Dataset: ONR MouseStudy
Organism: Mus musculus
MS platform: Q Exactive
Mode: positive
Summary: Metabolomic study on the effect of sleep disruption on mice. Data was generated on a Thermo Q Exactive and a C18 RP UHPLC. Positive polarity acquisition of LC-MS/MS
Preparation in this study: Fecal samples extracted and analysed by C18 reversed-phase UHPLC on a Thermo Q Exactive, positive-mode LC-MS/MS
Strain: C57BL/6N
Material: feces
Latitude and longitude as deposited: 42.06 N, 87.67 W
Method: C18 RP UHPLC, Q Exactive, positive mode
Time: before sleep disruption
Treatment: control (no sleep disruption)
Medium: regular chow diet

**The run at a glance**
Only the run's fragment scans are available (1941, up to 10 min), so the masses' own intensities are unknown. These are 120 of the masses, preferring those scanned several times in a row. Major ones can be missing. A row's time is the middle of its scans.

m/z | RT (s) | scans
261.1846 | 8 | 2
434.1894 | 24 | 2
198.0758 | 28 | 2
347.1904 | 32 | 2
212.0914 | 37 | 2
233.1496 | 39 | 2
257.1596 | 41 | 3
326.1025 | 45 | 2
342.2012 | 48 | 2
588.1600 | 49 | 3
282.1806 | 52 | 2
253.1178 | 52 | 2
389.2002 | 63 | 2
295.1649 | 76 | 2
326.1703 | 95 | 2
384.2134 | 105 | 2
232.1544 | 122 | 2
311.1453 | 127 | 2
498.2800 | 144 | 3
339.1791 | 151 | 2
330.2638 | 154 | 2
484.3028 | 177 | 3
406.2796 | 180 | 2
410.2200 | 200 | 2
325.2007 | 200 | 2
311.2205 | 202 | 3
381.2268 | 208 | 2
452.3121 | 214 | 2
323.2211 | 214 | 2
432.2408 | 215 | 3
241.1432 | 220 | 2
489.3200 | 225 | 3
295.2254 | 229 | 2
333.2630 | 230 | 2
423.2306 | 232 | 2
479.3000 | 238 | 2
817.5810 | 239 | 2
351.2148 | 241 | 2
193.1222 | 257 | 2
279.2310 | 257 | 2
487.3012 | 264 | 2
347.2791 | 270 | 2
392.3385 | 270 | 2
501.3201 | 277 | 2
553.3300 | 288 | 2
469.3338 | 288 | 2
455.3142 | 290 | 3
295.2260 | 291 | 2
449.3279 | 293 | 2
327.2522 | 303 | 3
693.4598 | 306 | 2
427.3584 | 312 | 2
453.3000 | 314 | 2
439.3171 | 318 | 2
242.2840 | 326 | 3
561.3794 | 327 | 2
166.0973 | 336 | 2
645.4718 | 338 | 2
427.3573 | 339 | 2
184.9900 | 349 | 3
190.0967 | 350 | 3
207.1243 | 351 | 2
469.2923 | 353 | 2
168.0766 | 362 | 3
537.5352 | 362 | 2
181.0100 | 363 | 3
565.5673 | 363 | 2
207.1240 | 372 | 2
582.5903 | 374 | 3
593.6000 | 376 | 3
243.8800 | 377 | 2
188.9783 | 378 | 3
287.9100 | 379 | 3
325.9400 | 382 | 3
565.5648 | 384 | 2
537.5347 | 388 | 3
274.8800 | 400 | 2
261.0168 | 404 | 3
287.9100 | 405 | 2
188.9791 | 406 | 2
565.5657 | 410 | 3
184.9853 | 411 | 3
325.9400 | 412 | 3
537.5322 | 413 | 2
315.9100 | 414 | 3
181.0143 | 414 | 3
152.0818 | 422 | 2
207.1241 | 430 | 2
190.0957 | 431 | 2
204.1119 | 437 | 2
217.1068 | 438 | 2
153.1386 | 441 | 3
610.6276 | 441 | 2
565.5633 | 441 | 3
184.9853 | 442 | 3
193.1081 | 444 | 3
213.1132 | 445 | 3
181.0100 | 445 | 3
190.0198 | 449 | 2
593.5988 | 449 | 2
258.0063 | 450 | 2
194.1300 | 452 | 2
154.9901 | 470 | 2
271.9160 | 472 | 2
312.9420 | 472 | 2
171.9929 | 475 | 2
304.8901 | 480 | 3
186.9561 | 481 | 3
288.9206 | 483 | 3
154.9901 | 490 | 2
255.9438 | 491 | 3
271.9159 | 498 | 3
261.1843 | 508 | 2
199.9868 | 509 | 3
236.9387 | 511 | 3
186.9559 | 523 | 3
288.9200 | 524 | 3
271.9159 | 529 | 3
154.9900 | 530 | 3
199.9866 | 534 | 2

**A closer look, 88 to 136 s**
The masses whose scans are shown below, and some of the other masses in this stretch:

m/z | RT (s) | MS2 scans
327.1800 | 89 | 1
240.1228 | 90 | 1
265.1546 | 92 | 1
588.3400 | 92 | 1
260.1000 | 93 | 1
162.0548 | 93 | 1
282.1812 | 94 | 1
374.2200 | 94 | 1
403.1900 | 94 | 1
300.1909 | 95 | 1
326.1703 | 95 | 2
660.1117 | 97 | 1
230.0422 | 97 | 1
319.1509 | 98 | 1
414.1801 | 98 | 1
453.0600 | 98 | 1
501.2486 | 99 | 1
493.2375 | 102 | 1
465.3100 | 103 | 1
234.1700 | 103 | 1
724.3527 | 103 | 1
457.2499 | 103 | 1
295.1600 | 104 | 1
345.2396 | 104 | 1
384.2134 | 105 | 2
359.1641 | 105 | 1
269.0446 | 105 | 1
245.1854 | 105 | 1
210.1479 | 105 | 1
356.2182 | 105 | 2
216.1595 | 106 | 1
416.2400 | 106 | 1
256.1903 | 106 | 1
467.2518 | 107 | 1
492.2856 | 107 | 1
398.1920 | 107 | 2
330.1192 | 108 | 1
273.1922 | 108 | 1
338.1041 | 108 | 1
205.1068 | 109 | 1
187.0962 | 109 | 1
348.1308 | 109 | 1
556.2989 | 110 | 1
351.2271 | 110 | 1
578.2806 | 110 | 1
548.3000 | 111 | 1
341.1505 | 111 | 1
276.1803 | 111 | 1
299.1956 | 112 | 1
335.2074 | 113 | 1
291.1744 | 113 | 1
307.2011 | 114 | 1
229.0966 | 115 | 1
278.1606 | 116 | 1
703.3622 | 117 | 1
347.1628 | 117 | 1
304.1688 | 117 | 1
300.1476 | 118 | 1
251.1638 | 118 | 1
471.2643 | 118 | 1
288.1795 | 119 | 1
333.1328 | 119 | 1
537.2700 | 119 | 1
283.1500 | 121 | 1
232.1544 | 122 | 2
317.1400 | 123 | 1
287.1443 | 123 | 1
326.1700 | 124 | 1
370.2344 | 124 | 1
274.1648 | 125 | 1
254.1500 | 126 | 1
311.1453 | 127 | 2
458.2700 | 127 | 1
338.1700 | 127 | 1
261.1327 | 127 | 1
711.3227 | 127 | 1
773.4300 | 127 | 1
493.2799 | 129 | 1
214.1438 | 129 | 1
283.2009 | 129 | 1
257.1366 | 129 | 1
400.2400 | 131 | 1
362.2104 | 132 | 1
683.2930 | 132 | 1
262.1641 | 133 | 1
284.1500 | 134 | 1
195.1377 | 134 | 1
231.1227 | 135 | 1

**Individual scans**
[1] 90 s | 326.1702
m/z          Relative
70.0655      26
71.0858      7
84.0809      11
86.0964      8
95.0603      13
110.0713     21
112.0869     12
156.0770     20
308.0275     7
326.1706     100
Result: Composition C15H24N3O5+; not identified further. Likely class: Carboxylic acids and derivatives.
Assigned peaks: 70.0655 C4H8N+; 71.0858 C5H11+; 84.0809 C5H10N+; 86.0964 C5H12N+; 95.0603 C5H7N2+; 110.0713 C5H8N3+; 112.0869 C5H10N3+; 156.0770 C6H10N3O2+; 326.1706 precursor

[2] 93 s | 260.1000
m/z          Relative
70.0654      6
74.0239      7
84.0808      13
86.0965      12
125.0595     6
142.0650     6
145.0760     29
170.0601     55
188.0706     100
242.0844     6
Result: Composition C13H14N3O3+; not identified further. Likely class: Carboxylic acids and derivatives.
Assigned peaks: 70.0654 C4H8N+; 74.0239 C2H4NO2+; 84.0808 C5H10N+; 125.0595 C7H9O2+; 142.0650 C10H8N+; 145.0760 C9H9N2+; 170.0601 C11H8NO+ loss of C2H6N2O2; 188.0706 C11H10NO2+ loss of C2H4N2O

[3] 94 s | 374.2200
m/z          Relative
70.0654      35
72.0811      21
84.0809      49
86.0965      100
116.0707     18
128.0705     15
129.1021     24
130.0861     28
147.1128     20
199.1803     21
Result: Fragments with one fitting formula: 116.0707 C5H10NO2+, 86.0965 C5H12N+, 84.0809 C5H10N+, 72.0811 C4H10N+, 70.0654 C4H8N+. Possible markers: 86.0965 (leucine or isoleucine immonium), 84.0809 (lysine or pipecolate immonium), 70.0654 (proline immonium). No formula scored well. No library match.

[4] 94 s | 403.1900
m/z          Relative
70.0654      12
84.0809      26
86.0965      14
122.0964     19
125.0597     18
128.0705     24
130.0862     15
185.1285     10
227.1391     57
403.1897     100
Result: Fragments with one fitting formula: 122.0964 C8H12N+, 86.0965 C5H12N+, 84.0809 C5H10N+, 70.0654 C4H8N+. Possible markers: 86.0965 (leucine or isoleucine immonium), 84.0809 (lysine or pipecolate immonium), 70.0654 (proline immonium). Formula candidates: C18H31N2O6S+ 0.16. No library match.

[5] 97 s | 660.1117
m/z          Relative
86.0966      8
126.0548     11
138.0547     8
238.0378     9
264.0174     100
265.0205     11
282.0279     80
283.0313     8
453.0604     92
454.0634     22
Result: Fragments with one fitting formula: 86.0966 C5H12N+. No formula scored well. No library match.

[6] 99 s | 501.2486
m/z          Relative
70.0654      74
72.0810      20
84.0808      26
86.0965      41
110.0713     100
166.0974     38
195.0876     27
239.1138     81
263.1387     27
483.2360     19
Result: C24H33N6O6+; most likely C24H32N6O6 as [M+H]+. No structure assigned.
Structure candidates for C24H32N6O6 [M+H]+, most likely first: CC(O)C(NC(=O)C(N)Cc1cnc[nH]1)C(=O)N1CCCC1C(=O)NC(Cc1ccccc1)C(=O)O (in silico): 0.21; not listed: 0.79
Assigned peaks: 70.0654 C4H8N+; 72.0810 C4H10N+; 84.0808 C5H10N+; 86.0965 C5H12N+; 110.0713 C5H8N3+; 166.0974 C8H12N3O+; 239.1138 C10H15N4O3+; 263.1387 C14H19N2O3+; 483.2360 C24H31N6O5+ loss of H2O

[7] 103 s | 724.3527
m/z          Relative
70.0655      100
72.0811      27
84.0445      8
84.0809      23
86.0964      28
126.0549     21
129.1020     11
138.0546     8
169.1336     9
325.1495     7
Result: C32H50N7O12+; most likely C32H49N7O12 as [M+H]+. No structure assigned. Likely class: Polypeptides.
Structure candidates for C32H49N7O12 [M+H]+, most likely first: CC(C)C(N)C(=O)N1CCCC1C(=O)NC(CO)C(=O)NCC(=O)NC(C(=O)NC(C(=O)NC(Cc1ccc(O)cc1)C(=O)O)C(C)O)C(C)O (in silico): 0.13; not listed: 0.87
Assigned peaks: 70.0655 C4H8N+; 72.0811 C4H10N+; 84.0445 C4H6NO+; 84.0809 C5H10N+; 86.0964 C5H12N+; 126.0549 C6H8NO2+; 129.1020 C6H13N2O+; 138.0546 C7H8NO2+; 169.1336 C9H17N2O+

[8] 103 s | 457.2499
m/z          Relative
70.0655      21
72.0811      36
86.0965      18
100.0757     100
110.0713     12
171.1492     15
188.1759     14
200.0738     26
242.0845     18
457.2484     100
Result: Fragments with one fitting formula: 86.0965 C5H12N+, 72.0811 C4H10N+, 70.0655 C4H8N+. Possible markers: 86.0965 (leucine or isoleucine immonium), 70.0655 (proline immonium). Formula candidates: C17H37N4O10+ 0.32. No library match.

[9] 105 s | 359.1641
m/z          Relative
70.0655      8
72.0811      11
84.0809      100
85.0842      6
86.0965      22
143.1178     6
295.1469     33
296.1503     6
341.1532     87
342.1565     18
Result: C16H27N2O5S+; most likely C16H26N2O5S as [M+H]+. No structure assigned.
Assigned peaks: 70.0655 C4H8N+; 72.0811 C4H10N+; 84.0809 C5H10N+; 86.0965 C5H12N+; 143.1178 C7H15N2O+; 295.1469 C15H23N2O2S+ loss of CH2O2 + H2O; 341.1532 C16H25N2O4S+ loss of H2O

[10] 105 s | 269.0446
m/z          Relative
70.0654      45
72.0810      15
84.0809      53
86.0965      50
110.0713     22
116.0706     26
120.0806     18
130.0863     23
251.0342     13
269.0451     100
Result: Mass differences fit H2O to 251.0342. Fragments with one fitting formula: 120.0806 C8H10N+, 116.0706 C5H10NO2+, 86.0965 C5H12N+, 84.0809 C5H10N+, 72.0810 C4H10N+, 70.0654 C4H8N+. Possible markers: 120.0806 (phenylalanine immonium), 86.0965 (leucine or isoleucine immonium), 84.0809 (lysine or pipecolate immonium). No formula scored well. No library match.

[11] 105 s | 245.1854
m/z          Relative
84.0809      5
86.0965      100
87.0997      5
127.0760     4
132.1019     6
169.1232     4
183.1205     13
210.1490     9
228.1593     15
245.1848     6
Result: Level 3: C12H24N2O3 | [M+H]+ | Leucylleucine or isomer | OC(=O)C(CC(C)C)NC(=O)C(N)CC(C)C The spectrum does not separate it from H-Leu-Ile-OH (CCC(C)C(NC(=O)C(N)CC(C)C)C(=O)O). (Organic acids and derivatives / Carboxylic acids and derivatives).
Assigned peaks: 84.0809 C5H10N+; 86.0965 C5H12N+; 132.1019 C6H14NO2+; 245.1848 precursor

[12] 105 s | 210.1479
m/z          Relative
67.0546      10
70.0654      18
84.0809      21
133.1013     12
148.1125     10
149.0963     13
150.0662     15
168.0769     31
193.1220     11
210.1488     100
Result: Ion formula probably C12H20NO2+.
Assigned peaks: 67.0546 C5H7+; 70.0654 C4H8N+; 84.0809 C5H10N+; 148.1125 C10H14N+ loss of C2H6O2; 149.0963 C10H13O+ loss of C2H7NO; 193.1220 C12H17O2+ loss of NH3; 210.1488 precursor

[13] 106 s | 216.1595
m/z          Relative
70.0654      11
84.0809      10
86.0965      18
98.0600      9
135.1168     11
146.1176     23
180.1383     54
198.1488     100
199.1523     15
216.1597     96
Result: Composition C11H22NO3+; not identified further.
Assigned peaks: 70.0654 C4H8N+; 84.0809 C5H10N+; 86.0965 C5H12N+; 98.0600 C5H8NO+; 135.1168 C10H15+; 146.1176 C7H16NO2+ loss of C4H6O; 180.1383 C11H18NO+ loss of 2 H2O; 198.1488 C11H20NO2+ loss of H2O; 216.1597 precursor

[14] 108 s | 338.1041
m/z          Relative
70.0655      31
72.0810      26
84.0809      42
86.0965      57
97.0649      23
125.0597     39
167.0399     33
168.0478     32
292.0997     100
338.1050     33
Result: Mass differences fit CH2O2 to 292.0997. Fragments with one fitting formula: 86.0965 C5H12N+, 84.0809 C5H10N+, 72.0810 C4H10N+, 70.0655 C4H8N+. Possible markers: 86.0965 (leucine or isoleucine immonium), 84.0809 (lysine or pipecolate immonium), 70.0655 (proline immonium). No formula scored well. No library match.

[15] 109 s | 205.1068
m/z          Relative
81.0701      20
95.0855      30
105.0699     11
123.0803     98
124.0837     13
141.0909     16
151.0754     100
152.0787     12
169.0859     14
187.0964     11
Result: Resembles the [M+H]+ spectrum of Hydroxysebacic acid (O=C(O)CCCCCCC(O)CC(=O)O, m/z 219.1227); the precursor differs by -CH2. Formula C9H16O5, [M+H]+. Treat the relationship as a lead only.
Assigned peaks: 81.0701 C6H9+; 95.0855 C7H11+; 105.0699 C8H9+; 123.0803 C8H11O+; 141.0909 C8H13O2+ loss of CH2O2 + H2O; 151.0754 C9H11O2+ loss of 3 H2O; 169.0859 C9H13O3+ loss of 2 H2O; 187.0964 C9H15O4+ loss of H2O

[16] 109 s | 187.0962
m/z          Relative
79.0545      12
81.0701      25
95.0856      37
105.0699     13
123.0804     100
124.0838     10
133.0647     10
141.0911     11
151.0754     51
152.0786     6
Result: Comes out with scan 15, and together they fit one molecule, C9H16O5, as [M+H]+ there and [M+H-H2O]+ here. The ion is then C9H15O4+.
Assigned peaks: 79.0545 C6H7+; 81.0701 C6H9+; 95.0856 C7H11+ loss of C2H4O4; 105.0699 C8H9+; 123.0804 C8H11O+ loss of CH2O2 + H2O; 133.0647 C9H9O+ loss of 3 H2O; 141.0911 C8H13O2+ loss of CH2O2; 151.0754 C9H11O2+ loss of 2 H2O

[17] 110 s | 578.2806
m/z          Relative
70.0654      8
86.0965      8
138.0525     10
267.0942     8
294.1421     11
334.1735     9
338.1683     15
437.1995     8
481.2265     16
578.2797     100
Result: C25H41N5NaO9+; most likely C25H41N5O9 as [M+Na]+. No structure assigned.
Assigned peaks: 70.0654 C4H8N+; 86.0965 C5H12N+; 138.0525 C5H9NNaO2+; 437.1995 C18H30N4NaO7+; 578.2797 precursor

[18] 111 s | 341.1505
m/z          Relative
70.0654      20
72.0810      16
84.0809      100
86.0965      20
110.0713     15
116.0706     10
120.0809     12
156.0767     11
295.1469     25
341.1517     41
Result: Mass differences fit CH2O2 to 295.1469. Fragments with one fitting formula: 120.0809 C8H10N+, 116.0706 C5H10NO2+, 86.0965 C5H12N+, 84.0809 C5H10N+, 72.0810 C4H10N+, 70.0654 C4H8N+. Possible markers: 86.0965 (leucine or isoleucine immonium), 84.0809 (lysine or pipecolate immonium), 70.0654 (proline immonium). No formula scored well. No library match.

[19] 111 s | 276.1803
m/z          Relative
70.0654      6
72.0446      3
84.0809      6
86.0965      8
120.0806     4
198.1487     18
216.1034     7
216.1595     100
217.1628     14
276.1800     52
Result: C13H26NO5+; most likely C13H25NO5 as [M+H]+. No structure assigned.
Assigned peaks: 70.0654 C4H8N+; 84.0809 C5H10N+; 86.0965 C5H12N+; 120.0806 C8H10N+; 198.1487 C11H20NO2+ loss of C2H6O3; 216.1595 C11H22NO3+ loss of C2H4O2; 276.1800 precursor

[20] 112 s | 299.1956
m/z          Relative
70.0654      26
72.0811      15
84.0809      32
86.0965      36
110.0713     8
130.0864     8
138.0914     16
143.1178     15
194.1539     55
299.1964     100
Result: Ion C15H27N2O4+; neutral C15H26N2O4, RDBE 4; structure open.
Assigned peaks: 70.0654 C4H8N+; 72.0811 C4H10N+; 84.0809 C5H10N+; 86.0965 C5H12N+; 130.0864 C6H12NO2+; 138.0914 C8H12NO+; 143.1178 C7H15N2O+; 194.1539 C12H20NO+; 299.1964 precursor

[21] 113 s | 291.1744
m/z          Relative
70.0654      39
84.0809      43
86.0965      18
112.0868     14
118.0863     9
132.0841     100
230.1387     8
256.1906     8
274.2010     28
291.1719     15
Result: C13H27N2O3S+; most likely C13H26N2O3S as [M+H]+. No structure assigned.
Assigned peaks: 70.0654 C4H8N+; 84.0809 C5H10N+; 86.0965 C5H12N+; 118.0863 C5H12NO2+; 132.0841 C6H14NS+; 291.1719 precursor

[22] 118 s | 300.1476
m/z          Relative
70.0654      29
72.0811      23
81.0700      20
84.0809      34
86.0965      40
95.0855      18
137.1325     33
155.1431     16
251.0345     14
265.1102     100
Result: Mass differences fit H2O + NH3 to 265.1102. Fragments with one fitting formula: 137.1325 C10H17+, 95.0855 C7H11+, 86.0965 C5H12N+, 84.0809 C5H10N+, 81.0700 C6H9+, 72.0811 C4H10N+, 70.0654 C4H8N+. Possible markers: 86.0965 (leucine or isoleucine immonium), 84.0809 (lysine or pipecolate immonium), 70.0654 (proline immonium). Formula candidates: C14H23ClN3O2+ 0.12. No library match.

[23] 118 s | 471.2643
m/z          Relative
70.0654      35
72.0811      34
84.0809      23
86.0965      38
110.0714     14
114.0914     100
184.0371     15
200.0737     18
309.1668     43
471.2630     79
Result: Fragments with one fitting formula: 86.0965 C5H12N+, 84.0809 C5H10N+, 72.0811 C4H10N+, 70.0654 C4H8N+. Possible markers: 86.0965 (leucine or isoleucine immonium), 84.0809 (lysine or pipecolate immonium), 70.0654 (proline immonium). No formula scored well. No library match.

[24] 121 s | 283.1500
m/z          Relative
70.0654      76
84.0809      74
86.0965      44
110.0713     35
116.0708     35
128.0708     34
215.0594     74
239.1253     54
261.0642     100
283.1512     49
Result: Fragments with one fitting formula: 116.0708 C5H10NO2+, 86.0965 C5H12N+, 84.0809 C5H10N+, 70.0654 C4H8N+. Possible markers: 86.0965 (leucine or isoleucine immonium), 84.0809 (lysine or pipecolate immonium), 70.0654 (proline immonium). No formula scored well. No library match.

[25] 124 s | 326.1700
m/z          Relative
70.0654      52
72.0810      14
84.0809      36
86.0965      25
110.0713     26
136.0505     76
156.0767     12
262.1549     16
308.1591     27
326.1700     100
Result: Ion formula probably C15H24N3O5+.
Assigned peaks: 70.0654 C4H8N+; 72.0810 C4H10N+; 84.0809 C5H10N+; 86.0965 C5H12N+; 110.0713 C5H8N3+; 136.0505 C6H6N3O+; 156.0767 C6H10N3O2+; 262.1549 C14H20N3O2+ loss of CH2O2 + H2O; 308.1591 C15H22N3O4+ loss of H2O; 326.1700 precursor

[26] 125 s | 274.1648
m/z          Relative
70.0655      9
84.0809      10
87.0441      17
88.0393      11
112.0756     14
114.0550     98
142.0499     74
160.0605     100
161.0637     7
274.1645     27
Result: C13H24NO5+; most likely C13H23NO5 as [M+H]+. No structure assigned.
Structure candidates for C13H23NO5 [M+H]+, most likely first: CCCCCC(=O)CC(NCCCC(=O)O)C(=O)O (in silico): 0.21; not listed: 0.79
Assigned peaks: 70.0655 C4H8N+; 84.0809 C5H10N+; 87.0441 C4H7O2+; 88.0393 C3H6NO2+; 112.0756 C6H10NO+; 114.0550 C5H8NO2+; 142.0499 C6H8NO3+; 160.0605 C6H10NO4+; 274.1645 precursor

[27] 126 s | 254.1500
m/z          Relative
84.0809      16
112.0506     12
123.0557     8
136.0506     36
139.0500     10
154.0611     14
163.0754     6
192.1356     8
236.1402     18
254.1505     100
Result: C12H20N3O3+; most likely C12H19N3O3 as [M+H]+. No structure assigned.
Assigned peaks: 84.0809 C5H10N+; 112.0506 C4H6N3O+; 123.0557 C6H7N2O+; 136.0506 C6H6N3O+; 139.0500 C6H7N2O2+; 154.0611 C6H8N3O2+; 163.0754 C10H11O2+ loss of C2H9N3O; 236.1402 C12H18N3O2+ loss of H2O; 254.1505 precursor

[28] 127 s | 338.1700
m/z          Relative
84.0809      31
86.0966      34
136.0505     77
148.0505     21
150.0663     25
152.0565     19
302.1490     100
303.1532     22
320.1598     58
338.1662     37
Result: Composition C16H24N3O5+; not identified further.
Assigned peaks: 84.0809 C5H10N+; 86.0966 C5H12N+; 136.0505 C6H6N3O+; 148.0505 C7H6N3O+; 150.0663 C7H8N3O+; 152.0565 C4H10NO5+; 302.1490 C16H20N3O3+ loss of 2 H2O; 320.1598 C16H22N3O4+ loss of H2O

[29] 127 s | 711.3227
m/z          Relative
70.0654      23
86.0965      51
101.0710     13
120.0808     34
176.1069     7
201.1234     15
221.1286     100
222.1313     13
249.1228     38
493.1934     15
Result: C31H47N6O13+; most likely C31H46N6O13 as [M+H]+. No structure assigned. Likely class: Carboxylic acids and derivatives.
Assigned peaks: 70.0654 C4H8N+; 86.0965 C5H12N+; 101.0710 C4H9N2O+; 120.0808 C8H10N+; 176.1069 C11H14NO+; 201.1234 C9H17N2O3+; 221.1286 C12H17N2O2+; 249.1228 C13H17N2O3+

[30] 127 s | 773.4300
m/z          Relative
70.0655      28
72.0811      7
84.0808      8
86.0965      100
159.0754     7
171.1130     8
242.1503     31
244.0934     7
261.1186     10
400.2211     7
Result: Fragments with one fitting formula: 86.0965 C5H12N+, 84.0808 C5H10N+, 72.0811 C4H10N+, 70.0655 C4H8N+. Possible markers: 86.0965 (leucine or isoleucine immonium), 70.0655 (proline immonium). No formula scored well. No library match.

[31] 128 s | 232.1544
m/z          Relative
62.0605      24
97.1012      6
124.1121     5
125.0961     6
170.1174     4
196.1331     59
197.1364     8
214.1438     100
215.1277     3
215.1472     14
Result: Composition C11H22NO4+; not identified further. Likely class: Hydroxy acids and derivatives.
Assigned peaks: 62.0605 C2H8NO+; 97.1012 C7H13+; 124.1121 C8H14N+; 125.0961 C8H13O+; 196.1331 C11H18NO2+ loss of 2 H2O; 214.1438 C11H20NO3+ loss of H2O

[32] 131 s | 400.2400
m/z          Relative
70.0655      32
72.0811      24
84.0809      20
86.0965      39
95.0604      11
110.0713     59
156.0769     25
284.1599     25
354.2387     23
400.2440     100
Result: Fragments with one fitting formula: 95.0604 C5H7N2+, 86.0965 C5H12N+, 84.0809 C5H10N+, 72.0811 C4H10N+, 70.0655 C4H8N+. Possible markers: 86.0965 (leucine or isoleucine immonium), 84.0809 (lysine or pipecolate immonium), 70.0655 (proline immonium). No formula scored well. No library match.

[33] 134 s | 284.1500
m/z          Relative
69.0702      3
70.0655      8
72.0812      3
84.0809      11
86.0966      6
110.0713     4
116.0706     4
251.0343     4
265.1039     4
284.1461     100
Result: Formula candidates: C14H22NO5+ 0.90. Under C14H22NO5+: fragments: 116.0706 C5H10NO2+, 86.0966 C5H12N+, 84.0809 C5H10N+, 72.0812 C4H10N+, 70.0655 C4H8N+, 69.0702 C5H9+. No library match.

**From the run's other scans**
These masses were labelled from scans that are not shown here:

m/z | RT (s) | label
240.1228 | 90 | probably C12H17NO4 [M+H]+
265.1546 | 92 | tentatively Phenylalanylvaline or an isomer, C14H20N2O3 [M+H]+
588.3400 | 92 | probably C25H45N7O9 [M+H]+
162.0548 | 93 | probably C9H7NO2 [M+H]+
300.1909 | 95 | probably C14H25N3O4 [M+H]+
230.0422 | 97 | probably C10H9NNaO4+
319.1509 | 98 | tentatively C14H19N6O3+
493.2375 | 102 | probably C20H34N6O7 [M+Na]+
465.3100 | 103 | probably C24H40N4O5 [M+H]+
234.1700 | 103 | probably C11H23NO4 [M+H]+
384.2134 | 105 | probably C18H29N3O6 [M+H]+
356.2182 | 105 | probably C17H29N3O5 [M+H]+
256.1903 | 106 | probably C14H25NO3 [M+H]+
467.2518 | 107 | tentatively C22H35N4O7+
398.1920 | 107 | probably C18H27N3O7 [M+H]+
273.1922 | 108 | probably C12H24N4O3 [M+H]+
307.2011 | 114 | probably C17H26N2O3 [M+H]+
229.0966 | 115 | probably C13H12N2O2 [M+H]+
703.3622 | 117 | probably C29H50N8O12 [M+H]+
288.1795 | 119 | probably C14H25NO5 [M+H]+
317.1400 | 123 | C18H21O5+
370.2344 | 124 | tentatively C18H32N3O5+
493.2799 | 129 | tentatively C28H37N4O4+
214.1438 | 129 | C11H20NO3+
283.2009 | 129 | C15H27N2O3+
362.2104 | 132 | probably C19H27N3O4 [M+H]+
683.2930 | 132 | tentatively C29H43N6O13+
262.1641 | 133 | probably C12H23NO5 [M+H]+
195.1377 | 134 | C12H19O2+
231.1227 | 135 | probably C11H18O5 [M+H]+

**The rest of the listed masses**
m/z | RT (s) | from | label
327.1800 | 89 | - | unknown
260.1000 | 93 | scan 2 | C13H14N3O3+
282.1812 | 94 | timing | probably [M+NH4]+ of the molecule that gives 265.1546 (tentatively Phenylalanylvaline or an isomer)
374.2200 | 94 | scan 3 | unknown
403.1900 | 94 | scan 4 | unknown
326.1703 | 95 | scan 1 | C15H24N3O5+
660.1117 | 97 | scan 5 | unknown
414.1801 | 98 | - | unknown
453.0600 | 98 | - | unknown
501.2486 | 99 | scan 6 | probably C24H32N6O6 [M+H]+
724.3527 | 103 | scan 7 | probably C32H49N7O12 [M+H]+
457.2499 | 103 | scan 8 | unknown
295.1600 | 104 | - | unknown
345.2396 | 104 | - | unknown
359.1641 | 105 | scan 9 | probably C16H26N2O5S [M+H]+
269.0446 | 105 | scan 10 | unknown
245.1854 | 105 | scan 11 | tentatively Leucylleucine or an isomer, C12H24N2O3 [M+H]+
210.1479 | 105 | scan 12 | tentatively C12H20NO2+
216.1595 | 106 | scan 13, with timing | probably [M+H-H2O]+ of the molecule that gives 234.1700 (C11H23NO4)
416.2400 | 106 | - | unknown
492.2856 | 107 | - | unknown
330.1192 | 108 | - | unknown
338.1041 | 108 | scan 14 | unknown
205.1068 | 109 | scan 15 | probably C9H16O5 [M+H]+
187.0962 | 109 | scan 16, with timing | probably [M+H-H2O]+ of the molecule that gives 205.1068 (C9H16O5)
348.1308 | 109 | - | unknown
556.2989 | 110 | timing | probably [M+H]+ of the molecule that gives 578.2806 (C25H41N5O9)
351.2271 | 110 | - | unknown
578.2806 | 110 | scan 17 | probably C25H41N5O9 [M+Na]+
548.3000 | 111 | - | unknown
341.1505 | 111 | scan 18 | unknown
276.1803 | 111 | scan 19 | probably C13H25NO5 [M+H]+
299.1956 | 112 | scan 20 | C15H27N2O4+
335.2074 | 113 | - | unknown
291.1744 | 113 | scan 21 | probably C13H26N2O3S [M+H]+
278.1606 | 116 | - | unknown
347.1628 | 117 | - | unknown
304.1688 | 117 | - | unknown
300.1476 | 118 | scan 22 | unknown
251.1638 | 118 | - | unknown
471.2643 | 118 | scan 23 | unknown
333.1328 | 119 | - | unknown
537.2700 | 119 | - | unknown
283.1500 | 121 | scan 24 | unknown
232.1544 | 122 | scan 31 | C11H22NO4+
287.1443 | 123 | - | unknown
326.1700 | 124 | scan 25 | tentatively C15H24N3O5+
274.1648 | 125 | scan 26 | probably C13H23NO5 [M+H]+
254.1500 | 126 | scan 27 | probably C12H19N3O3 [M+H]+
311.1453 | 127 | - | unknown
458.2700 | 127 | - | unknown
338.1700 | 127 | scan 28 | C16H24N3O5+
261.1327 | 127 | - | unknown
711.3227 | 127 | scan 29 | probably C31H46N6O13 [M+H]+
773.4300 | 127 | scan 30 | unknown
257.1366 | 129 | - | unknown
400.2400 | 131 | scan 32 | unknown
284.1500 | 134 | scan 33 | unknown

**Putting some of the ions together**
- At 92 s, 2 masses probably come from one molecule, tentatively Phenylalanylvaline or an isomer (C14H20N2O3): 265.1546 [M+H]+ and 282.1812 [M+NH4]+.
- At 103 s, 2 masses probably come from one molecule, C11H23NO4: 234.1700 [M+H]+ and 216.1595 [M+H-H2O]+.
- At 109 s, 2 masses probably come from one molecule, C9H16O5: 205.1068 [M+H]+ and 187.0962 [M+H-H2O]+.
- At 110 s, 2 masses probably come from one molecule, C25H41N5O9: 578.2806 [M+Na]+ and 556.2989 [M+H]+.